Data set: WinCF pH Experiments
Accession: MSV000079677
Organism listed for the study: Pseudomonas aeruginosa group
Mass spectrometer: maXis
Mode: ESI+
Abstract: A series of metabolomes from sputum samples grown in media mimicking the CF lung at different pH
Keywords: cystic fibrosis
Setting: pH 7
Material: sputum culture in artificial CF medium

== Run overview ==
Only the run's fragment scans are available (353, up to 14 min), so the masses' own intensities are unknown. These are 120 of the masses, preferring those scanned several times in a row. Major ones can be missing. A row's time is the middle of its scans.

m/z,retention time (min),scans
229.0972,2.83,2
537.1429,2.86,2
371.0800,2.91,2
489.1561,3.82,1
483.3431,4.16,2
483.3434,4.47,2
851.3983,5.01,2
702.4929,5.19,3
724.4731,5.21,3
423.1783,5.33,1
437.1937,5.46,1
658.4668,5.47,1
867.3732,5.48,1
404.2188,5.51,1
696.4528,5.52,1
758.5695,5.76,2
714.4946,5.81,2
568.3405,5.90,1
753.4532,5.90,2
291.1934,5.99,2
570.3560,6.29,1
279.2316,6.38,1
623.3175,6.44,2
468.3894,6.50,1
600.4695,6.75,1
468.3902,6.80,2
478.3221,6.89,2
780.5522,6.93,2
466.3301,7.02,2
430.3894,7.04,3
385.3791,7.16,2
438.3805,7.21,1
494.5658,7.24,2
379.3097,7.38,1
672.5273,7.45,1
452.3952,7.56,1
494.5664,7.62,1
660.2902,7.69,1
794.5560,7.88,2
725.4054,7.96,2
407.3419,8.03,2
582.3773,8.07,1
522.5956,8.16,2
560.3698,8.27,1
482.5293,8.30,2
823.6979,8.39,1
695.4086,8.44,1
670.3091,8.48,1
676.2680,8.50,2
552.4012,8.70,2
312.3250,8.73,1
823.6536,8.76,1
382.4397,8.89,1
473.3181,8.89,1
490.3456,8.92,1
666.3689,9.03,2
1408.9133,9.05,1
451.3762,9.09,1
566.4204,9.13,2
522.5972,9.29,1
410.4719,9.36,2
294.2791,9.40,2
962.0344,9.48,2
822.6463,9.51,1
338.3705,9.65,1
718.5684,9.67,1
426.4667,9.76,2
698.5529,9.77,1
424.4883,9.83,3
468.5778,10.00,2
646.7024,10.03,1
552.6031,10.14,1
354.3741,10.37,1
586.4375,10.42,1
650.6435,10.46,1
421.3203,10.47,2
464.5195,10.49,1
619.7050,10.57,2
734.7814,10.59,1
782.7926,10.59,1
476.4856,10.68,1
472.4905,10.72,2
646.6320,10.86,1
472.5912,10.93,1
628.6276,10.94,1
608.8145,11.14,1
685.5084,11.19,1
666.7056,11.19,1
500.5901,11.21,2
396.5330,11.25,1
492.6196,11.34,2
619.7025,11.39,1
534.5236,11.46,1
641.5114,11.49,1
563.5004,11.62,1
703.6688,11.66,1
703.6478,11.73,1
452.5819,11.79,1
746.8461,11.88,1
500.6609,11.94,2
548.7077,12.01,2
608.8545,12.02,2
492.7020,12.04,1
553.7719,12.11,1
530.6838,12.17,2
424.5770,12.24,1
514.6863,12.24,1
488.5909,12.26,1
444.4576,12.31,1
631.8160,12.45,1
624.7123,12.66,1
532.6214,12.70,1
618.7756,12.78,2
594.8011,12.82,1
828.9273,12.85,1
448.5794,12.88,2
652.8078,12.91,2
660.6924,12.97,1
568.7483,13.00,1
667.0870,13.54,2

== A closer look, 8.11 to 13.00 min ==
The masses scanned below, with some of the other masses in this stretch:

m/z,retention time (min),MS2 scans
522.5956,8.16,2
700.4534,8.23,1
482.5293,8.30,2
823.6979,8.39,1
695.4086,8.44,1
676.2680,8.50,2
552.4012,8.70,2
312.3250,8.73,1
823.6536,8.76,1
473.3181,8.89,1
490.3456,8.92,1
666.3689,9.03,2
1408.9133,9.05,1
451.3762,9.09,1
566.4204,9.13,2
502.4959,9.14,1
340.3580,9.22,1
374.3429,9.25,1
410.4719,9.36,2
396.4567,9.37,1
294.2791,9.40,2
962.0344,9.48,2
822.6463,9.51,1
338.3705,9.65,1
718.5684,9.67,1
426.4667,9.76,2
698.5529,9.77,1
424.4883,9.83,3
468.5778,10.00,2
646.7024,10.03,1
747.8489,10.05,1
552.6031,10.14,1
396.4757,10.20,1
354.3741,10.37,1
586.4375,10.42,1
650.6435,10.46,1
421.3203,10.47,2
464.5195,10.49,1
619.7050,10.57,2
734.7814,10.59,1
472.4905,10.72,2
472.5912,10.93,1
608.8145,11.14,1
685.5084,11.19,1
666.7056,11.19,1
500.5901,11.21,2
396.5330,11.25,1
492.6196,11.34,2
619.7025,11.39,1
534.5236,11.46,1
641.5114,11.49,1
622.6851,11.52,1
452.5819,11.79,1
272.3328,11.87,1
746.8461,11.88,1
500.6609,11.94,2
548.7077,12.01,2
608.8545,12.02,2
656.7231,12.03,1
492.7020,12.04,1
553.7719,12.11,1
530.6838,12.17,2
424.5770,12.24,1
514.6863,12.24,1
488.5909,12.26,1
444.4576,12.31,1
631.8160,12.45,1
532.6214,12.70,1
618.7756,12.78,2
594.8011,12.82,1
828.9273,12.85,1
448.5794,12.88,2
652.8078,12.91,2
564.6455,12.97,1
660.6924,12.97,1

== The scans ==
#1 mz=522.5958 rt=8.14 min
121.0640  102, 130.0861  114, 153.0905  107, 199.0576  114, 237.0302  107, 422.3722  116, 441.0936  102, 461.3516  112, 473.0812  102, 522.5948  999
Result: Ion formula probably C36H76N+. This scan alone may not settle the call.

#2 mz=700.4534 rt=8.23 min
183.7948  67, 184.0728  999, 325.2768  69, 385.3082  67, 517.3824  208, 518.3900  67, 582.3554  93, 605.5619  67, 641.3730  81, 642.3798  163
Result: Probably PS O-31:4, C37H66NO9P, as [M+H]+. Confidence 0.72.
Peak formulas, by exact mass:
  184.0728: C5H15NO4P+
  385.3082: C26H41O2+
  582.3554: C31H53NO7P+
  642.3798: C33H57NO9P+ (C4H10 lost)

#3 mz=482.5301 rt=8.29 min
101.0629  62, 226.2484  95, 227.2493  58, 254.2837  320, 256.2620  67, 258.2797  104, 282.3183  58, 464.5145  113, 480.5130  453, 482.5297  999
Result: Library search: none. Formula candidates: C32H68NO+, score 0.39.

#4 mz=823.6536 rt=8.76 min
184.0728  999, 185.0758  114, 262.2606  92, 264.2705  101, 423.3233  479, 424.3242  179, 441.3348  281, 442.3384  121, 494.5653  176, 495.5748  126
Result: Tentatively the lipid PS O-38:0 (C44H88NO9P, [M+NH4]+). Confidence 0.58.
Peak formulas, by exact mass:
  184.0728: C5H15NO4P+
  494.5653: C34H72N+

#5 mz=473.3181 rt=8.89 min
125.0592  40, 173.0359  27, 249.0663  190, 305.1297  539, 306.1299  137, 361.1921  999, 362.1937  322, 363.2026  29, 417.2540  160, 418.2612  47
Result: Likely formula C29H45O3P ([M+H]+, ion C29H46O3P+). Confidence 0.92. Class: Benzene and substituted derivatives.
Peak formulas, by exact mass:
  249.0663: C13H14O3P+
  305.1297: C17H22O3P+
  361.1921: C21H30O3P+
  417.2540: C25H38O3P+ (C4H8 lost)
Possible structures for C29H45O3P [M+H]+ (probability):
  CC(C)(C)c1ccc(OP(C)(=O)Oc2ccc(C(C)(C)C)cc2C(C)(C)C)c(C(C)(C)C)c1 0.25
  bis(2,4-ditert-butylphenyl) methyl phosphite, COP(Oc1ccc(C(C)(C)C)cc1C(C)(C)C)Oc1ccc(C(C)(C)C)cc1C(C)(C)C 0.14
  Cc1cc(C(C)(C)C)c(OP(O)Oc2ccc(C(C)(C)C)cc2C(C)(C)C)c(C(C)(C)C)c1 0.11
  something else 0.50

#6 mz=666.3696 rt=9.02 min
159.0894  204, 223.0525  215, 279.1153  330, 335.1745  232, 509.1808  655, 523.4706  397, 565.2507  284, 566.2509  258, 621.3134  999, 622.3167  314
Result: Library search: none. No formula scored well. Losses from the precursor: C2H7N to 621.3134.

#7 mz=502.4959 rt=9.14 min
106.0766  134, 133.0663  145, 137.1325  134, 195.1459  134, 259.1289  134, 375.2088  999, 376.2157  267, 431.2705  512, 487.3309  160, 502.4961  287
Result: Ion formula probably C32H65NNaO+. Another ion of the same compound would help confirm this. Much of the strong signal is not assigned to this ion.

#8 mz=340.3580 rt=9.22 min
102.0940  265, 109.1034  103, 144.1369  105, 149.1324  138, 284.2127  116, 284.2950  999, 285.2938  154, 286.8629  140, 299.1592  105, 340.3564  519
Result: Likely formula C22H45NO ([M+H]+, ion C22H46NO+). Confidence 0.96. Class: Fatty Acyls.
Peak formulas, by exact mass:
  149.1324: C11H17+
  284.2950: C18H38NO+ (C4H8 lost)
  340.3564: precursor
Possible structures for C22H45NO [M+H]+ (probability):
  N-butyloctadecanamide, CCCCCCCCCCCCCCCCCC(=O)NCCCC 0.44
  Docosanamide, CCCCCCCCCCCCCCCCCCCCCC(N)=O 0.04
  something else 0.52

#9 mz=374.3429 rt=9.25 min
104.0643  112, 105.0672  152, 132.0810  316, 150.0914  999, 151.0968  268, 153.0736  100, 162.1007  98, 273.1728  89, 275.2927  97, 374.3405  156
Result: Ion formula probably C25H44NO+. This scan alone may not settle the call. Confidence 0.75.
Peak formulas, by exact mass:
  132.0810: C9H10N+
  150.0914: C9H12NO+
  374.3405: precursor

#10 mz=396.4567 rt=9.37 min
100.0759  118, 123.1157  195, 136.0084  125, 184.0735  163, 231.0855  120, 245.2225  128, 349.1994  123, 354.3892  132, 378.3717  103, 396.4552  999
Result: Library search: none. No formula scored well. By mass alone: 100.0759 C5H10NO+.

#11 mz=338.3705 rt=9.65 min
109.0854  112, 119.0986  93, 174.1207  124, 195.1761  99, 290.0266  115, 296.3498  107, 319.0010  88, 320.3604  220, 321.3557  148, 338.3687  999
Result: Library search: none. No formula scored well. Losses from the precursor: H2O to 320.3604.

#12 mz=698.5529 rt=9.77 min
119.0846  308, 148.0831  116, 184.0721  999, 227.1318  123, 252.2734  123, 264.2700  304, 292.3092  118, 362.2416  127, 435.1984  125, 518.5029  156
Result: The fragments point to hexosylceramide: HexCer 18:1;O2/16:1, C40H75NO8, [M+H]+.
Peak formulas, by exact mass:
  119.0846: C9H11+
  264.2700: C18H34N+

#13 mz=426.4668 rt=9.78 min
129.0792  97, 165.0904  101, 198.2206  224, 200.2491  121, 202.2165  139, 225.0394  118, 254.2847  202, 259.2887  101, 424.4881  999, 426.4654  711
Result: Ion formula probably C28H60NO+.

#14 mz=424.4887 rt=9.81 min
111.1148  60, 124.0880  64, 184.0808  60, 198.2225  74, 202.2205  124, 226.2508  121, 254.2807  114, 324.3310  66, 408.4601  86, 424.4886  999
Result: Ion formula probably C29H62N+. This scan alone may not settle the call.

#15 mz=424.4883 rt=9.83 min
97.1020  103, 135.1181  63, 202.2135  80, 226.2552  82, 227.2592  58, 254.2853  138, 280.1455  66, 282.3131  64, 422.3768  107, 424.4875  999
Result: Ion formula probably C29H62N+.

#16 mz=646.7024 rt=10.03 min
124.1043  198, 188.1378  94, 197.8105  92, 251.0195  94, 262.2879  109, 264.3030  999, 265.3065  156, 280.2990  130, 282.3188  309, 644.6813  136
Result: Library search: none. No formula scored well.

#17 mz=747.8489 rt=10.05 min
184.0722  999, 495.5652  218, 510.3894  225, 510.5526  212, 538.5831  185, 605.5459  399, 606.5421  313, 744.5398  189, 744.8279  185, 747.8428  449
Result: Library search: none. No formula scored well.

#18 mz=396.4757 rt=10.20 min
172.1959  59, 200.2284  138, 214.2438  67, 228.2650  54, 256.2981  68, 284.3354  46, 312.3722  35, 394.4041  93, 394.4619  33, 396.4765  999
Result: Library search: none. No formula scored well.

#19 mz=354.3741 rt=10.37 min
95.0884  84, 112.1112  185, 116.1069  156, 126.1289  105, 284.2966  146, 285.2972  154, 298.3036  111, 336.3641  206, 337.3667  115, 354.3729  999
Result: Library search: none. Formula candidates: C23H48NO+, score 0.42. Losses from the precursor: H2O to 336.3641. By mass alone: 112.1112 C7H14N+.

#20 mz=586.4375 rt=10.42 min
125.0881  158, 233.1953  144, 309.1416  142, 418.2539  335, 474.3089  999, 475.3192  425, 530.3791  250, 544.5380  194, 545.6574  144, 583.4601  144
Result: Ion formula probably C38H56N3O2+. Much of the strong signal is not assigned to this ion.

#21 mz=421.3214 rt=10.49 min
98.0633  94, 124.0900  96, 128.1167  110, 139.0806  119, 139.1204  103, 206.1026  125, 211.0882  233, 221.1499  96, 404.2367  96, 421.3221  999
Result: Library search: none. No formula scored well.

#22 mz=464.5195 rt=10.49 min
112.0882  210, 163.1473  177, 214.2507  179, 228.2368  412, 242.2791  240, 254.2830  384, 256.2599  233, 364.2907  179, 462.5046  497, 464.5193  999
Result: Ion formula probably C32H66N+. Much of the strong signal is not assigned to this ion.

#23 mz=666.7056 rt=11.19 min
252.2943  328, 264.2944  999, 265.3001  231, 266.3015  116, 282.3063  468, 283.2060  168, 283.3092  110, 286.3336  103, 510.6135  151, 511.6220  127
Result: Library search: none. No formula scored well.

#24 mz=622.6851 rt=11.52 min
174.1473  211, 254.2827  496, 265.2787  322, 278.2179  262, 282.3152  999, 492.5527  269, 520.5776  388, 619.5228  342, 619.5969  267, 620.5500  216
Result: Ion formula probably C42H88NO+.

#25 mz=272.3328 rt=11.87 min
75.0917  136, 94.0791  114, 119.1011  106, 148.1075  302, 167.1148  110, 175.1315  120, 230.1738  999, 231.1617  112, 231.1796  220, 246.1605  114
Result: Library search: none. No formula scored well.

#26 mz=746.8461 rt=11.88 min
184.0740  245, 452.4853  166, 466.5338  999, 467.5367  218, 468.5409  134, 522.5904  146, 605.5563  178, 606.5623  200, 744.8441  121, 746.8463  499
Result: Ion formula probably C52H108N+.

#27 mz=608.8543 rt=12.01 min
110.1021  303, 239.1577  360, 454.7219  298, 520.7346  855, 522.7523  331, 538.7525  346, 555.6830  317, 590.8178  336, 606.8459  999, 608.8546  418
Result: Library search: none. No formula scored well.

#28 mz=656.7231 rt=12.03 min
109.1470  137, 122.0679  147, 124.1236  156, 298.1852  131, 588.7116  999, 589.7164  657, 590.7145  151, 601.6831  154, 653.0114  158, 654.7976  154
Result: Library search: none. No formula scored well.

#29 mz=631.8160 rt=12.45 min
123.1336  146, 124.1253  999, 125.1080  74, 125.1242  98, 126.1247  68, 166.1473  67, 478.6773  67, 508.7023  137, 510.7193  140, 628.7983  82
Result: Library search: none. No formula scored well. By mass alone: 125.1080 C7H13N2+.

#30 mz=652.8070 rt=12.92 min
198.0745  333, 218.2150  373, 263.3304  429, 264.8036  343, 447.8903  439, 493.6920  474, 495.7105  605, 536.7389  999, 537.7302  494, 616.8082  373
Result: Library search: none. No formula scored well.

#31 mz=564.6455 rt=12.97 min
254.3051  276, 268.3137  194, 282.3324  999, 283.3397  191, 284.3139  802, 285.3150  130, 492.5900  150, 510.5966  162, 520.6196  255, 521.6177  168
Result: Ion formula probably C39H82N+. Much of the strong signal is not assigned to this ion.

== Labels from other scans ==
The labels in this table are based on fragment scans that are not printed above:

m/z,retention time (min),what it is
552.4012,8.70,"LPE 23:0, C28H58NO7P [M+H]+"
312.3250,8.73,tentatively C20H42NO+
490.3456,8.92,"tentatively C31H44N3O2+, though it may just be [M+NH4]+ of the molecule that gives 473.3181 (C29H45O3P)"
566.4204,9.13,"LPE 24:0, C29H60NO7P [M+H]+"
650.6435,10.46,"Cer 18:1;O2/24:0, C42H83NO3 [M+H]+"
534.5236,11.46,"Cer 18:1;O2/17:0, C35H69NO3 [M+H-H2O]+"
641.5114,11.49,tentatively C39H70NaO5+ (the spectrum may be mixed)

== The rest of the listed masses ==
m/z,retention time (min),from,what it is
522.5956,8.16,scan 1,tentatively C36H76N+
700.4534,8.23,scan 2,"likely PS O-31:4, C37H66NO9P [M+H]+"
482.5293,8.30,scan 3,no label
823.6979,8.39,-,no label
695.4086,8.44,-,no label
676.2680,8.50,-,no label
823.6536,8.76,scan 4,"tentatively PS O-38:0, C44H88NO9P [M+NH4]+"
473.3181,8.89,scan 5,probably C29H45O3P [M+H]+
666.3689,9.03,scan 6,no label
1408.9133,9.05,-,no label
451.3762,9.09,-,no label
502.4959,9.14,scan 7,tentatively C32H65NNaO+ (the spectrum may be mixed)
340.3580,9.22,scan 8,probably C22H45NO [M+H]+
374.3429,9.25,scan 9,tentatively C25H44NO+
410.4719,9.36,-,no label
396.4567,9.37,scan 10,no label
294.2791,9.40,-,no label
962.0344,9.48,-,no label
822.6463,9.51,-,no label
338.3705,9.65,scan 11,no label
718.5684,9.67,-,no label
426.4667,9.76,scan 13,tentatively C28H60NO+
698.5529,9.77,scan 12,"HexCer 18:1;O2/16:1, C40H75NO8 [M+H]+"
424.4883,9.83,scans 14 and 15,tentatively C29H62N+
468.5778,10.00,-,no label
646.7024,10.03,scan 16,no label
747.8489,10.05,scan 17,no label
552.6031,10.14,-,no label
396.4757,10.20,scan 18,no label
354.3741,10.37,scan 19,no label
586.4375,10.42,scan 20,tentatively C38H56N3O2+ (the spectrum may be mixed)
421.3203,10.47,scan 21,no label
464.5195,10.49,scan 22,tentatively C32H66N+ (the spectrum may be mixed)
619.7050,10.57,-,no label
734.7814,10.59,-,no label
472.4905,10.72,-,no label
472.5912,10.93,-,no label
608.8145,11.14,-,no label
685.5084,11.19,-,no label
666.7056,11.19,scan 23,no label
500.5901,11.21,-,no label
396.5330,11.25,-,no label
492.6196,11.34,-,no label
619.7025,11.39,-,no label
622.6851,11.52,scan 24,tentatively C42H88NO+
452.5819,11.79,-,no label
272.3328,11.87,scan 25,no label
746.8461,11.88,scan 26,tentatively C52H108N+
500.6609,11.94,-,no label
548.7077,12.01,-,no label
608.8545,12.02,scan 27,no label
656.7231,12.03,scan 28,no label
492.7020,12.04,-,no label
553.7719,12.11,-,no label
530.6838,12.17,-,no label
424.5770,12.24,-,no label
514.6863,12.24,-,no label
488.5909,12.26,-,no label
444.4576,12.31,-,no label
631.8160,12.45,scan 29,no label
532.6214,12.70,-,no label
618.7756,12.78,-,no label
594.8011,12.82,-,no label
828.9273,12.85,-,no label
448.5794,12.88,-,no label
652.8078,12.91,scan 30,no label
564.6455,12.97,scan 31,tentatively C39H82N+ (the spectrum may be mixed)
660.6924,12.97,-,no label